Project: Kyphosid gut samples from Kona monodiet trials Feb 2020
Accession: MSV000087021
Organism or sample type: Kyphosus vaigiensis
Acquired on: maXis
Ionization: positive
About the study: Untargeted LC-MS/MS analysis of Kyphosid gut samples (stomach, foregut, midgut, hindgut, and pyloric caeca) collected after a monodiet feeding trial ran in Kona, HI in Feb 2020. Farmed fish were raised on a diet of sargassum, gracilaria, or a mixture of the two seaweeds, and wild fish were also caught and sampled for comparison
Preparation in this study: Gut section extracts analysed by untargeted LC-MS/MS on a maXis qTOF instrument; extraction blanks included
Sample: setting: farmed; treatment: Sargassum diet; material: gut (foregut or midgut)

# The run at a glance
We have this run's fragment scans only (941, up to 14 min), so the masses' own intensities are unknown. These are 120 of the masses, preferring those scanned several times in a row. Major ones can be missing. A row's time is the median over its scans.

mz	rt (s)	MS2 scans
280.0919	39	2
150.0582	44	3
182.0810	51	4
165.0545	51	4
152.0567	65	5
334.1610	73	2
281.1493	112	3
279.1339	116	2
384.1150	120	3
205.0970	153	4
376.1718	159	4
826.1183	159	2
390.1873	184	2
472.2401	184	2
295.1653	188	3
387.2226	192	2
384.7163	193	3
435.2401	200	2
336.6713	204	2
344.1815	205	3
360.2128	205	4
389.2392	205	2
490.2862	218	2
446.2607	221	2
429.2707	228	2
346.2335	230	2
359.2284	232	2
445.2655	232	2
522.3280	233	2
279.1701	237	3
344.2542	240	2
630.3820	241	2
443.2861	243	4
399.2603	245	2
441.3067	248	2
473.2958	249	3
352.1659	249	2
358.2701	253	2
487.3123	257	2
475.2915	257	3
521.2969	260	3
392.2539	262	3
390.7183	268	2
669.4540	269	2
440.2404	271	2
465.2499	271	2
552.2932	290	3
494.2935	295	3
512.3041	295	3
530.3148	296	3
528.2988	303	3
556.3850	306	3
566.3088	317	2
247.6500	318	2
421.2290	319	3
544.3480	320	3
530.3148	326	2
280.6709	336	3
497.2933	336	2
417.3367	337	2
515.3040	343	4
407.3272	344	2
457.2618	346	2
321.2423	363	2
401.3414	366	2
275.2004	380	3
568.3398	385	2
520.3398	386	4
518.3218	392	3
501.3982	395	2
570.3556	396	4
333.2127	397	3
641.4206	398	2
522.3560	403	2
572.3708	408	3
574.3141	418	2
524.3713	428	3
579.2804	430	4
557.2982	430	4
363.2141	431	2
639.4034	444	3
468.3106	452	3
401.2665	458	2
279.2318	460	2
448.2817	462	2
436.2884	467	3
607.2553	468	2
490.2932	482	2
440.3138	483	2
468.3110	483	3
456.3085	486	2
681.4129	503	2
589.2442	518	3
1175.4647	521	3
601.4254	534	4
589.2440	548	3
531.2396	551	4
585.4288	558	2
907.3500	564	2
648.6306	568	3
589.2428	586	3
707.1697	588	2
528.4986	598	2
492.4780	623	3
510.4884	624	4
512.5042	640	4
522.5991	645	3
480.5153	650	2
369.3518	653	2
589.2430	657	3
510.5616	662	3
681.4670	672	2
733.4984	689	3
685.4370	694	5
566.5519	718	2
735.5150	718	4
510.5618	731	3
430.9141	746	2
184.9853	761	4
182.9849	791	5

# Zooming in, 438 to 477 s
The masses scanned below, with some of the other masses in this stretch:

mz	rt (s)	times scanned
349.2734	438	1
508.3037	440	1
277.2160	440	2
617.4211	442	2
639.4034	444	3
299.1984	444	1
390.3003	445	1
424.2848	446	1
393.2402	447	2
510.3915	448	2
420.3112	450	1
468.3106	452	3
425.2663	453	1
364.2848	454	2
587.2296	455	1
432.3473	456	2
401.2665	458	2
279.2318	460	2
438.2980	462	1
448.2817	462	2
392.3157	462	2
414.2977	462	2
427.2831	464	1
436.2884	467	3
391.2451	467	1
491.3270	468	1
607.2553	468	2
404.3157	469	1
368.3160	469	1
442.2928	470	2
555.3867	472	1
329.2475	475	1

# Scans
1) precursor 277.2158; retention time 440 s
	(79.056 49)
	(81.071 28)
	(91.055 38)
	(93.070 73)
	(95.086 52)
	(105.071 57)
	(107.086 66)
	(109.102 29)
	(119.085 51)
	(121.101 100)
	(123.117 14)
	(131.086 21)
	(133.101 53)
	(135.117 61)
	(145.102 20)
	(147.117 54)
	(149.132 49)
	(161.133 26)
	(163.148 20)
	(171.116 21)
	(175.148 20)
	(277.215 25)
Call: The ion is C18H29O2+.
Peak assignments: m/z 81.071 C6H9+; m/z 91.055 C7H7+; m/z 93.070 C7H9+; m/z 95.086 C7H11+; m/z 105.071 C8H9+; m/z 107.086 C8H11+; m/z 109.102 C8H13+; m/z 119.085 C9H11+; m/z 121.101 C9H13+; m/z 123.117 C9H15+; m/z 131.086 C10H11+; m/z 133.101 C10H13+; m/z 135.117 C10H15+; m/z 145.102 C11H13+; m/z 147.117 C11H15+; m/z 149.132 C11H17+; m/z 161.133 C12H17+; m/z 163.148 C12H19+; m/z 175.148 C13H19+; m/z 277.215 C18H29O2+ (precursor)

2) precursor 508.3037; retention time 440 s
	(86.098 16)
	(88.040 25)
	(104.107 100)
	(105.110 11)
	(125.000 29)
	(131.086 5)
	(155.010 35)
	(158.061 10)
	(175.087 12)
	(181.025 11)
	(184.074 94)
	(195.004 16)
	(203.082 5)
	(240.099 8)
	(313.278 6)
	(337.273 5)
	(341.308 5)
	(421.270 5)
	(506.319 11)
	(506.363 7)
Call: Best ion formula, uncertain: C24H47NO8P+. This ion alone may not settle the call.
Peak assignments: m/z 88.040 C3H6NO2+; m/z 104.107 C5H14NO+; m/z 125.000 C2H6O4P+; m/z 131.086 C10H11+; m/z 155.010 C3H8O5P+; m/z 184.074 C5H15NO4P+; m/z 240.099 C8H19NO5P+; m/z 337.273 C21H37O3+; m/z 421.270 C21H42O6P+ loss of C3H5NO2

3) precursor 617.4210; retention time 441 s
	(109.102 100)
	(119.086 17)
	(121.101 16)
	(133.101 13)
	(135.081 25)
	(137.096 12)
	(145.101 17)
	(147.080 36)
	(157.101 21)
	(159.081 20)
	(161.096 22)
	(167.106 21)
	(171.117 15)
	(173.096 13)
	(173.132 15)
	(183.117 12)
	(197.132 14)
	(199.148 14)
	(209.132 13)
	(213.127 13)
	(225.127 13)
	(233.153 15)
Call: Likely formula C40H56O5 ([M+H]+, ion C40H57O5+).
Peak assignments: m/z 109.102 C8H13+; m/z 119.086 C9H11+; m/z 121.101 C9H13+; m/z 133.101 C10H13+; m/z 135.081 C9H11O+; m/z 137.096 C9H13O+; m/z 145.101 C11H13+; m/z 147.080 C10H11O+; m/z 157.101 C12H13+; m/z 159.081 C11H11O+; m/z 161.096 C11H13O+; m/z 167.106 C10H15O2+; m/z 171.117 C13H15+; m/z 173.096 C12H13O+; m/z 173.132 C13H17+; m/z 183.117 C14H15+; m/z 197.132 C15H17+; m/z 199.148 C15H19+; m/z 209.132 C16H17+; m/z 213.127 C15H17O+; m/z 225.127 C16H17O+; m/z 233.153 C15H21O2+
Chance of each structure for C40H56O5 [M+H]+: Fucoxanthinol, CC(C=C=C1C(C)(C)CC(O)CC1(C)O)=CC=CC(C)=CC=CC=C(C)C=CC=C(C)C(=O)CC12OC1(C)CC(O)CC2(C)C, p=0.44; Allenicmytiloxanthin, CC(C=C=C1C(C)(C)CC(O)CC1(C)O)=CC=CC(C)=CC=CC=C(C)C=CC=C(C)C(O)=CC(=O)C1(C)CC(O)CC1(C)C, p=0.05; CC(C=CC=C(C)C=CC12OC1(C)CC(O)CC2(C)C)=CC=CC=C(C)C=CC=C(C=C=C1C(C)(C)CC(O)CC1(C)O)CO, p=0.05; other, p=0.46

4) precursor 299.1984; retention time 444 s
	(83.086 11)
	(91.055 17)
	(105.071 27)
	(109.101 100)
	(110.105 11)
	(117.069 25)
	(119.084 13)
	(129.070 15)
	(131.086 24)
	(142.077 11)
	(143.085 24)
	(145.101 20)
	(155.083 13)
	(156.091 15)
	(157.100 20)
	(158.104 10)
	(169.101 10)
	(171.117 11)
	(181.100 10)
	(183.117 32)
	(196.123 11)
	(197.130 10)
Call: The ion is C18H28NaO2+. This ion alone may not settle the call.
Peak assignments: m/z 83.086 C6H11+; m/z 91.055 C7H7+; m/z 105.071 C8H9+; m/z 109.101 C8H13+; m/z 129.070 C10H9+; m/z 131.086 C10H11+; m/z 142.077 C11H10+•; m/z 143.085 C11H11+; m/z 145.101 C11H13+; m/z 157.100 C12H13+; m/z 171.117 C13H15+

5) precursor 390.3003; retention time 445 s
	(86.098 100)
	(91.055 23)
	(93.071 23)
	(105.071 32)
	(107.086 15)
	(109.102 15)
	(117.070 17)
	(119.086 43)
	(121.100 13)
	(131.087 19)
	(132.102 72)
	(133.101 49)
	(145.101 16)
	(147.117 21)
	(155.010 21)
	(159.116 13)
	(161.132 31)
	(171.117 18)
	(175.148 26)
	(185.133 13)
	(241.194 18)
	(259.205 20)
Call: Likely the lipid FA 18:4 amide of leucine (C24H39NO3, [M+H]+).
Peak assignments: m/z 91.055 C7H7+; m/z 93.071 C7H9+; m/z 105.071 C8H9+; m/z 107.086 C8H11+; m/z 109.102 C8H13+; m/z 117.070 C9H9+; m/z 119.086 C9H11+; m/z 121.100 C9H13+; m/z 131.087 C10H11+; m/z 132.102 C6H14NO2+; m/z 133.101 C10H13+; m/z 145.101 C11H13+; m/z 147.117 C11H15+; m/z 159.116 C12H15+; m/z 161.132 C12H17+; m/z 171.117 C13H15+; m/z 175.148 C13H19+; m/z 185.133 C14H17+; m/z 259.205 C18H27O+

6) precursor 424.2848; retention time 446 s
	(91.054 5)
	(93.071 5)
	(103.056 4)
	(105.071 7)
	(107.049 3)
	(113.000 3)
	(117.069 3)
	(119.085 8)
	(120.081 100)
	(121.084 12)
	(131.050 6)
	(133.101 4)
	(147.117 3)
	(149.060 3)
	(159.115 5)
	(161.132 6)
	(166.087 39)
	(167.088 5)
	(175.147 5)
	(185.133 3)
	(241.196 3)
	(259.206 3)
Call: Likely formula C27H37NO3 ([M+H]+, ion C27H38NO3+). Class: Carboxylic acids and derivatives.
Peak assignments: m/z 91.054 C7H7+; m/z 93.071 C7H9+; m/z 105.071 C8H9+; m/z 119.085 C9H11+; m/z 120.081 C8H10N+; m/z 131.050 C9H7O+; m/z 133.101 C10H13+; m/z 161.132 C12H17+; m/z 166.087 C9H12NO2+

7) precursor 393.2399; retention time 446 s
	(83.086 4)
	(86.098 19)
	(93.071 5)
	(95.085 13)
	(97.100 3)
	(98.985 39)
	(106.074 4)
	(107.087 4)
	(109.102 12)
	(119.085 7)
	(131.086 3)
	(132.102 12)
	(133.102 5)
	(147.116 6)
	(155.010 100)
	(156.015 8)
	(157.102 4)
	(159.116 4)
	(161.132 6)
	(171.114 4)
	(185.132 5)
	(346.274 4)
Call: Low-mass fragments fit 161.132 C12H17+, 132.102 C6H14NO2+, 119.085 C9H11+, 95.085 C7H11+. No formula scored well. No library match.

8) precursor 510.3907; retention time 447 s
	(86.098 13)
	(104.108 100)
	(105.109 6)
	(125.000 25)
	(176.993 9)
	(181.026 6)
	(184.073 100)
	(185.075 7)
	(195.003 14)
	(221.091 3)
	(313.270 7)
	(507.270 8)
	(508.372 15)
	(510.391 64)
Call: Likely the lipid LPC O-18:0 (C26H56NO6P, [M+H]+).
Peak assignments: m/z 104.108 C5H14NO+; m/z 125.000 C2H6O4P+; m/z 181.026 C5H10O5P+; m/z 184.073 C5H15NO4P+; m/z 510.391 C26H57NO6P+ (precursor)

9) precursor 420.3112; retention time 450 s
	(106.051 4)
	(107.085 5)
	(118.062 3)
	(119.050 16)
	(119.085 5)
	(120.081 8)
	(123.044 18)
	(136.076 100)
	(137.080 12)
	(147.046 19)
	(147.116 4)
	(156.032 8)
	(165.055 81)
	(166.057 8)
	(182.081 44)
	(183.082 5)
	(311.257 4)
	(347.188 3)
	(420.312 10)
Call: [M+H]+, C25H41NO4, CCCCCCCCCCCCCCCC(=O)NC(Cc1ccc(O)cc1)C(=O)O, Tyr-C16:0 [level 2] The spectrum does not place double bonds or branches. Compound class: Carboxylic acids and derivatives.
Peak assignments: m/z 119.050 C8H7O+; m/z 123.044 C7H7O2+; m/z 136.076 C8H10NO+; m/z 165.055 C9H9O3+; m/z 182.081 C9H12NO3+; m/z 420.312 C25H42NO4+ (precursor)

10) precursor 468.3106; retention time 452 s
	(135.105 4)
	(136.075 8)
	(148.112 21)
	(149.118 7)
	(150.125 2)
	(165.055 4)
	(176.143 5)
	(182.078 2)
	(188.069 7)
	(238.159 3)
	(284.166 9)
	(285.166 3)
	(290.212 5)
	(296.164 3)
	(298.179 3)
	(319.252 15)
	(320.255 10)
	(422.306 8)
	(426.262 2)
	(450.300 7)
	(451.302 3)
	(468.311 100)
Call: Best ion formula, uncertain: C29H42NO4+.
Peak assignments: m/z 135.105 C9H13N+•; m/z 136.075 C8H10NO+; m/z 148.112 C10H14N+; m/z 165.055 C9H9O3+; m/z 176.143 C12H18N+; m/z 238.159 C17H20N+; m/z 290.212 C18H28NO2+; m/z 296.164 C19H22NO2+; m/z 319.252 C20H33NO2+•; m/z 422.306 C28H40NO2+ loss of CH2O2; m/z 450.300 C29H40NO3+ loss of H2O; m/z 468.311 C29H42NO4+ (precursor)

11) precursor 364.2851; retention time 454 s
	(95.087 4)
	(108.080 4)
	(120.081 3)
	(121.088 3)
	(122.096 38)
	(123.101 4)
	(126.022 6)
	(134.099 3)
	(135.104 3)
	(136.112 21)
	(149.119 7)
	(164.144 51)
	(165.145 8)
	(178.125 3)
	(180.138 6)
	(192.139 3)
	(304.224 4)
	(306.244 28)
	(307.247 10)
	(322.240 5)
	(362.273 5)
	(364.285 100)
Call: The ion is C22H38NO3+.
Peak assignments: m/z 120.081 C8H10N+; m/z 122.096 C8H12N+; m/z 136.112 C9H14N+; m/z 149.119 C10H15N+•; m/z 164.144 C11H18N+; m/z 180.138 C11H18NO+; m/z 192.139 C12H18NO+; m/z 306.244 C19H32NO2+ loss of C3H6O; m/z 364.285 C22H38NO3+ (precursor)
Chance of each structure for C22H37NO3 [M+H]+: CC(=CCC(C)C=C1CN2CCCC2C(C)(O)C1)C1OC(C)(C)OC1C, p=0.28; other, p=0.72

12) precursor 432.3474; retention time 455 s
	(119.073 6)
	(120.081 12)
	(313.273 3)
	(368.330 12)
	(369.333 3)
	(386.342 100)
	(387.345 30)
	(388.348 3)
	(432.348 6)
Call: Likely formula C27H45NO3 ([M+H]+, ion C27H46NO3+).
Peak assignments: m/z 120.081 C8H10N+; m/z 386.342 C26H44NO+ loss of CH2O2; m/z 432.348 C27H46NO3+ (precursor)

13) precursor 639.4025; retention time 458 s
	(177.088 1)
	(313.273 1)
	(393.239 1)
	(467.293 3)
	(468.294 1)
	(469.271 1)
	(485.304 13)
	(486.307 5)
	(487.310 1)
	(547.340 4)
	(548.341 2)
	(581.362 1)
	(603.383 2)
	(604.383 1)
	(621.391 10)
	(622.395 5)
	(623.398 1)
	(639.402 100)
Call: This mass peaks at the same time as that of scan 3, and together they fit one molecule, C40H56O5, as [M+H]+ there and [M+Na]+ here. That would make the ion C40H56NaO5+.
Peak assignments: m/z 177.088 C9H14NaO2+; m/z 313.273 C19H37O3+; m/z 393.239 C24H34NaO3+; m/z 467.293 C31H40NaO2+; m/z 469.271 C30H38NaO3+; m/z 485.304 C31H42NaO3+; m/z 621.391 C40H54NaO4+ loss of H2O; m/z 639.402 C40H56NaO5+ (precursor)
Chance of each structure for C40H56O5 [M+Na]+: Fucoxanthinol, CC(C=C=C1C(C)(C)CC(O)CC1(C)O)=CC=CC(C)=CC=CC=C(C)C=CC=C(C)C(=O)CC12OC1(C)CC(O)CC2(C)C, p=0.29; Allenicmytiloxanthin, CC(C=C=C1C(C)(C)CC(O)CC1(C)O)=CC=CC(C)=CC=CC=C(C)C=CC=C(C)C(O)=CC(=O)C1(C)CC(O)CC1(C)C, p=0.03; other, p=0.68

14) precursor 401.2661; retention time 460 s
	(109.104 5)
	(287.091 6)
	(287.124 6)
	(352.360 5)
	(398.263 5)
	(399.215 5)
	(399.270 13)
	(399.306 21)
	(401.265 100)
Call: Best ion formula, uncertain: C23H38NaO4+. A better scan would help confirm this.

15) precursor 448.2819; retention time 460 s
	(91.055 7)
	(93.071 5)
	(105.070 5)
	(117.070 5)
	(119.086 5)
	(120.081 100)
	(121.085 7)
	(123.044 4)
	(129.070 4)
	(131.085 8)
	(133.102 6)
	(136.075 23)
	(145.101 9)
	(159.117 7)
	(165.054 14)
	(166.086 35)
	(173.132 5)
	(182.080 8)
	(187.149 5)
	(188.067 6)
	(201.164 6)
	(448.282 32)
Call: Likely the lipid FA 18:3 amide of phenylalanine (C27H39NO3, [M+Na]+). This ion alone may not settle the call.
Peak assignments: m/z 91.055 C7H7+; m/z 105.070 C8H9+; m/z 117.070 C9H9+; m/z 119.086 C9H11+; m/z 120.081 C8H10N+; m/z 129.070 C10H9+; m/z 131.085 C10H11+; m/z 133.102 C10H13+; m/z 136.075 C8H10NO+; m/z 145.101 C11H13+; m/z 159.117 C12H15+; m/z 165.054 C9H9O3+; m/z 166.086 C9H12NO2+; m/z 173.132 C13H17+; m/z 182.080 C9H12NO3+; m/z 187.149 C14H19+; m/z 201.164 C15H21+; m/z 448.282 C27H39NNaO3+ (precursor)

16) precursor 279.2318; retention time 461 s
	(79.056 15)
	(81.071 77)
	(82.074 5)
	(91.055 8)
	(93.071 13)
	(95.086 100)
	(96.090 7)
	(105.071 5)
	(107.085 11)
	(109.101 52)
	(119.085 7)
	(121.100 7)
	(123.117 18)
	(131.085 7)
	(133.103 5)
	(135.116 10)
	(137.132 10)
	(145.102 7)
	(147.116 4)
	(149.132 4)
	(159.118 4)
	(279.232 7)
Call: Likely the lipid FA 18:3 (C18H30O2, [M+H]+).
Peak assignments: m/z 91.055 C7H7+; m/z 93.071 C7H9+; m/z 95.086 C7H11+; m/z 105.071 C8H9+; m/z 107.085 C8H11+; m/z 109.101 C8H13+; m/z 119.085 C9H11+; m/z 121.100 C9H13+; m/z 123.117 C9H15+; m/z 131.085 C10H11+; m/z 135.116 C10H15+; m/z 137.132 C10H17+; m/z 145.102 C11H13+; m/z 147.116 C11H15+; m/z 279.232 C18H31O2+ (precursor)

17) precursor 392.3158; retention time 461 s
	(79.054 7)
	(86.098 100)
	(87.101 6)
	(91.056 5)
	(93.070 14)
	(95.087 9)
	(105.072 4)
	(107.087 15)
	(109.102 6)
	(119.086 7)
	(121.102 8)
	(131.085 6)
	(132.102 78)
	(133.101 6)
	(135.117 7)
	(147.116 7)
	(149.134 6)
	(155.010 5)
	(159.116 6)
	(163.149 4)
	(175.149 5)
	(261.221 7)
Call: Likely formula C24H41NO3 ([M+H]+, ion C24H42NO3+).
Peak assignments: m/z 79.054 C6H7+; m/z 93.070 C7H9+; m/z 107.087 C8H11+; m/z 119.086 C9H11+; m/z 121.102 C9H13+; m/z 131.085 C10H11+; m/z 132.102 C6H14NO2+; m/z 133.101 C10H13+; m/z 135.117 C10H15+; m/z 147.116 C11H15+; m/z 159.116 C12H15+; m/z 261.221 C18H29O+

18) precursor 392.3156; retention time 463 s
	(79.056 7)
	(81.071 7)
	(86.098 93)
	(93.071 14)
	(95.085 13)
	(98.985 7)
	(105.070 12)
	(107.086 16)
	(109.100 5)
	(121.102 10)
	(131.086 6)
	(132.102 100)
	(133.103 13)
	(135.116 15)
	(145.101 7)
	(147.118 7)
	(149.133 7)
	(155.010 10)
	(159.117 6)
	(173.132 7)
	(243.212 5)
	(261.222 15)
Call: Likely formula C24H41NO3 ([M+H]+, ion C24H42NO3+). Class: Carboxylic acids and derivatives.
Peak assignments: m/z 95.085 C7H11+; m/z 105.070 C8H9+; m/z 107.086 C8H11+; m/z 121.102 C9H13+; m/z 131.086 C10H11+; m/z 132.102 C6H14NO2+; m/z 135.116 C10H15+; m/z 145.101 C11H13+; m/z 149.133 C11H17+; m/z 159.117 C12H15+; m/z 173.132 C13H17+; m/z 261.222 C18H29O+

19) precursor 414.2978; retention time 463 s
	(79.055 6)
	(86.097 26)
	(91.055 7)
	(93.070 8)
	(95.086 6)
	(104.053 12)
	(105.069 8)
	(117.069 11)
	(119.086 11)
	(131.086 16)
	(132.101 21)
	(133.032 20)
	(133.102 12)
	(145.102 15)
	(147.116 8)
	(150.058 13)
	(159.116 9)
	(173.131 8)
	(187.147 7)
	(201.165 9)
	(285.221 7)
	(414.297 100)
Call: Appears at about the same time as scan 17, and the two masses fit one molecule, C24H41NO3, as [M+H]+ there and [M+Na]+ here. The ion is then C24H41NNaO3+.
Peak assignments: m/z 79.055 C6H7+; m/z 86.097 C5H12N+; m/z 91.055 C7H7+; m/z 93.070 C7H9+; m/z 95.086 C7H11+; m/z 105.069 C8H9+; m/z 117.069 C9H9+; m/z 119.086 C9H11+; m/z 131.086 C10H11+; m/z 132.101 C6H14NO2+; m/z 133.102 C10H13+; m/z 145.102 C11H13+; m/z 147.116 C11H15+; m/z 159.116 C12H15+; m/z 201.165 C15H21+; m/z 285.221 C20H29O+; m/z 414.297 C24H41NNaO3+ (precursor)

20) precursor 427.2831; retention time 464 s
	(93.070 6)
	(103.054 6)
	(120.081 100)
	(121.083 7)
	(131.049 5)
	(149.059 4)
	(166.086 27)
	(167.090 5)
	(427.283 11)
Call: Low-mass fragments fit 120.081 C8H10N+, 103.054 C8H7+, 93.070 C7H9+. Commonly read as 120.081 (phenylalanine immonium), though other structures fit. No formula scored well. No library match.

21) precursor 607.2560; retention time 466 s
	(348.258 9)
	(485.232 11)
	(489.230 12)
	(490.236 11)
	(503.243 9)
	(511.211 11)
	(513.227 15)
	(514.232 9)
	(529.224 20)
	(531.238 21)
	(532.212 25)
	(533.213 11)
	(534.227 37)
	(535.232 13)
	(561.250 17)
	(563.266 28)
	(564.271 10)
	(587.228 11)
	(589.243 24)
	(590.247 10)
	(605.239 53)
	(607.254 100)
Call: Likely formula C35H34N4O6 ([M+H]+, ion C35H35N4O6+). Class: Tetrapyrroles and derivatives.
Peak assignments: m/z 489.230 C31H29N4O2+; m/z 513.227 C32H33O6+ loss of C3H2N4; m/z 529.224 C33H29N4O3+ loss of C2H6O3; m/z 532.212 C34H30NO5+ loss of CH5N3O; m/z 534.227 C34H32NO5+ loss of CH3N3O; m/z 561.250 C34H33N4O4+ loss of CH2O2; m/z 563.266 C34H35N4O4+ loss of CO2; m/z 589.243 C35H33N4O5+ loss of H2O; m/z 607.254 C35H35N4O6+ (precursor)
Chance of each structure for C35H34N4O6 [M+H]+: C=Cc1c(C)c2cc3nc(cc4[nH]c(cc5nc(cc1[nH]2)C(C)=C5CCC(=O)O)c(C)c4C=CC(=O)O)C(CCC(=O)O)=C3C, p=0.29; C=CC1=C(C)C2=NC1=CC1=NC(=CC3=NC(=C(CC(=O)OC)C4=NC(=C2)C(C)=C4CCC(=O)O)C(C(=O)O)=C3C)C(CC)=C1C (in silico), p=0.05; other, p=0.66

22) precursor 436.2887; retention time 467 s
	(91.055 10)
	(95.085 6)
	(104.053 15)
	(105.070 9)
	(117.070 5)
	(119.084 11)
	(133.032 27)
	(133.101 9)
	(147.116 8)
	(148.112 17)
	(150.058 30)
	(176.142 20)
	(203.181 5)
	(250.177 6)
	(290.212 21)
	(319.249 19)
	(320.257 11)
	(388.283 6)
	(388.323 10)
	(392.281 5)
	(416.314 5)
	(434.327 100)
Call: Best ion formula, uncertain: C25H42NO3S+.

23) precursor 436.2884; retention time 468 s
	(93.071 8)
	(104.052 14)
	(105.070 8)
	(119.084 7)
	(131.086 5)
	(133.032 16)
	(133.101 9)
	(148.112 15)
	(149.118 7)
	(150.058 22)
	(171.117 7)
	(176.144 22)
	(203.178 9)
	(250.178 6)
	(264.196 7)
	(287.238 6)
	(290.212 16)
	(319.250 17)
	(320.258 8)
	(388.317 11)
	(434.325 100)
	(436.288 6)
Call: Best ion formula, uncertain: C25H42NO3S+.
Peak assignments: m/z 104.052 C4H10NS+; m/z 105.070 C8H9+; m/z 131.086 C10H11+; m/z 133.032 C5H9O2S+; m/z 133.101 C10H13+; m/z 148.112 C10H14N+; m/z 149.118 C7H17O3+; m/z 150.058 C5H12NO2S+; m/z 171.117 C13H15+; m/z 176.144 C12H18N+; m/z 264.196 C16H26NO2+; m/z 290.212 C18H28NO2+; m/z 319.250 C20H33NO2+•; m/z 320.258 C20H34NO2+; m/z 436.288 C25H42NO3S+ (precursor)

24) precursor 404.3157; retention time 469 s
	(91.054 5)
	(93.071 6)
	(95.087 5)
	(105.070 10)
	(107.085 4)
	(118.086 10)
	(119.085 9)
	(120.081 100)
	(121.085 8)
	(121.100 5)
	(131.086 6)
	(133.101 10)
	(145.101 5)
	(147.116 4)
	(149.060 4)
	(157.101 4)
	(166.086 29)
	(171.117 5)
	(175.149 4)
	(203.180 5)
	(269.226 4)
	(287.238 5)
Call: [M+H]+ of C25H41NO3. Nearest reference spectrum Phe-C16:0, CCCCCCCCCCCCCCCC(=O)NC(Cc1ccccc1)C(=O)O; the fit is partial, so an isomer is as likely. Alternative with the same formula: FA 16:0 amide of phenylalanine.
Peak assignments: m/z 118.086 C5H12NO2+; m/z 119.085 C9H11+; m/z 120.081 C8H10N+; m/z 121.100 C9H13+; m/z 131.086 C10H11+; m/z 166.086 C9H12NO2+

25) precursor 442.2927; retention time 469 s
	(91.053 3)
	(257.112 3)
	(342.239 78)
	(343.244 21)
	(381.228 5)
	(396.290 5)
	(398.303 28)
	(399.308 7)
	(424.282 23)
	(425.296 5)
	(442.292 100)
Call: Neutral losses: H2O to 424.282, CO2 to 398.303. No formula scored well. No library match.

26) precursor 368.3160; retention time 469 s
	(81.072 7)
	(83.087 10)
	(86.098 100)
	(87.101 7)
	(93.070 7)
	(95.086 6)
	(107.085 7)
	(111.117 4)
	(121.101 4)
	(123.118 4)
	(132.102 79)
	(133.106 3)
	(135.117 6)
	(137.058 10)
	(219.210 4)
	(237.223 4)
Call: C22H41NO3, seen as [M+H]+: FA 16:1 amide of leucine.
Peak assignments: m/z 93.070 C7H9+; m/z 95.086 C7H11+; m/z 107.085 C8H11+; m/z 111.117 C8H15+; m/z 121.101 C9H13+; m/z 132.102 C6H14NO2+; m/z 135.117 C10H15+; m/z 219.210 C16H27+

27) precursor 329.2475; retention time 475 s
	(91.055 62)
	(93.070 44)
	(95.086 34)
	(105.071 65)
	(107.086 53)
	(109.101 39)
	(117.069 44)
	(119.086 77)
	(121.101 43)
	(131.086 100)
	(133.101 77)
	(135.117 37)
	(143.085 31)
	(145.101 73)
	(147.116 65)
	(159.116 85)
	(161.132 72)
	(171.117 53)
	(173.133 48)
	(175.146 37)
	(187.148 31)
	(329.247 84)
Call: The ion is C22H33O2+.
Peak assignments: m/z 91.055 C7H7+; m/z 93.070 C7H9+; m/z 95.086 C7H11+; m/z 105.071 C8H9+; m/z 107.086 C8H11+; m/z 109.101 C8H13+; m/z 117.069 C9H9+; m/z 119.086 C9H11+; m/z 121.101 C9H13+; m/z 131.086 C10H11+; m/z 133.101 C10H13+; m/z 135.117 C10H15+; m/z 143.085 C11H11+; m/z 145.101 C11H13+; m/z 147.116 C11H15+; m/z 159.116 C12H15+; m/z 161.132 C12H17+; m/z 171.117 C13H15+; m/z 173.133 C13H17+; m/z 187.148 C14H19+; m/z 329.247 C22H33O2+ (precursor)

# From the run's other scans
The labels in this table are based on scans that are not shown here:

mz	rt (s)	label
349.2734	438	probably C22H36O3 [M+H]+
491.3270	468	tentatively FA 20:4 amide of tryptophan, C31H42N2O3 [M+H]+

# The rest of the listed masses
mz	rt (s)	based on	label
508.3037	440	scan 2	tentatively C24H47NO8P+
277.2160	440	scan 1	C18H29O2+
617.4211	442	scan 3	probably C40H56O5 [M+H]+
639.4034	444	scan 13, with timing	probably [M+Na]+ of the molecule that gives 617.4211 (C40H56O5)
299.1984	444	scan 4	probably C18H28NaO2+
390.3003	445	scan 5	likely FA 18:4 amide of leucine, C24H39NO3 [M+H]+
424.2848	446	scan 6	probably C27H37NO3 [M+H]+
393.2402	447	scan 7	unknown
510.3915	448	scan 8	likely LPC O-18:0, C26H56NO6P [M+H]+
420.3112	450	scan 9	putatively Tyr-C16:0 or an isomer, C25H41NO4 [M+H]+
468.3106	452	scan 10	tentatively C29H42NO4+
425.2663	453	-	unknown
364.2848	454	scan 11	C22H38NO3+
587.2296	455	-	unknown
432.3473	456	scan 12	probably C27H45NO3 [M+H]+
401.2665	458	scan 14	tentatively C23H38NaO4+
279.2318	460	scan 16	likely FA 18:3, C18H30O2 [M+H]+
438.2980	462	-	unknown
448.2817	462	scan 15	likely FA 18:3 amide of phenylalanine, C27H39NO3 [M+Na]+
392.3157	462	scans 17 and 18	probably C24H41NO3 [M+H]+
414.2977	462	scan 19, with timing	probably [M+Na]+ of the molecule that gives 392.3157 (C24H41NO3)
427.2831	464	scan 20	unknown
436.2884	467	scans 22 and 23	tentatively C25H42NO3S+
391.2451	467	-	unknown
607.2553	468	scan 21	probably C35H34N4O6 [M+H]+
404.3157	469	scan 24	tentatively Phe-C16:0 or an isomer, C25H41NO3 [M+H]+
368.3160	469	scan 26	putatively FA 16:1 amide of leucine, C22H41NO3 [M+H]+
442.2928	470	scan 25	unknown
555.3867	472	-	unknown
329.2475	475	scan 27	C22H33O2+

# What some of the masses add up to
- At 442 s, 2 masses probably come from one molecule, C40H56O5: 617.4211 [M+H]+ and 639.4034 [M+Na]+.
- At 462 s, 2 masses probably come from one molecule, C24H41NO3: 392.3157 [M+H]+ and 414.2977 [M+Na]+.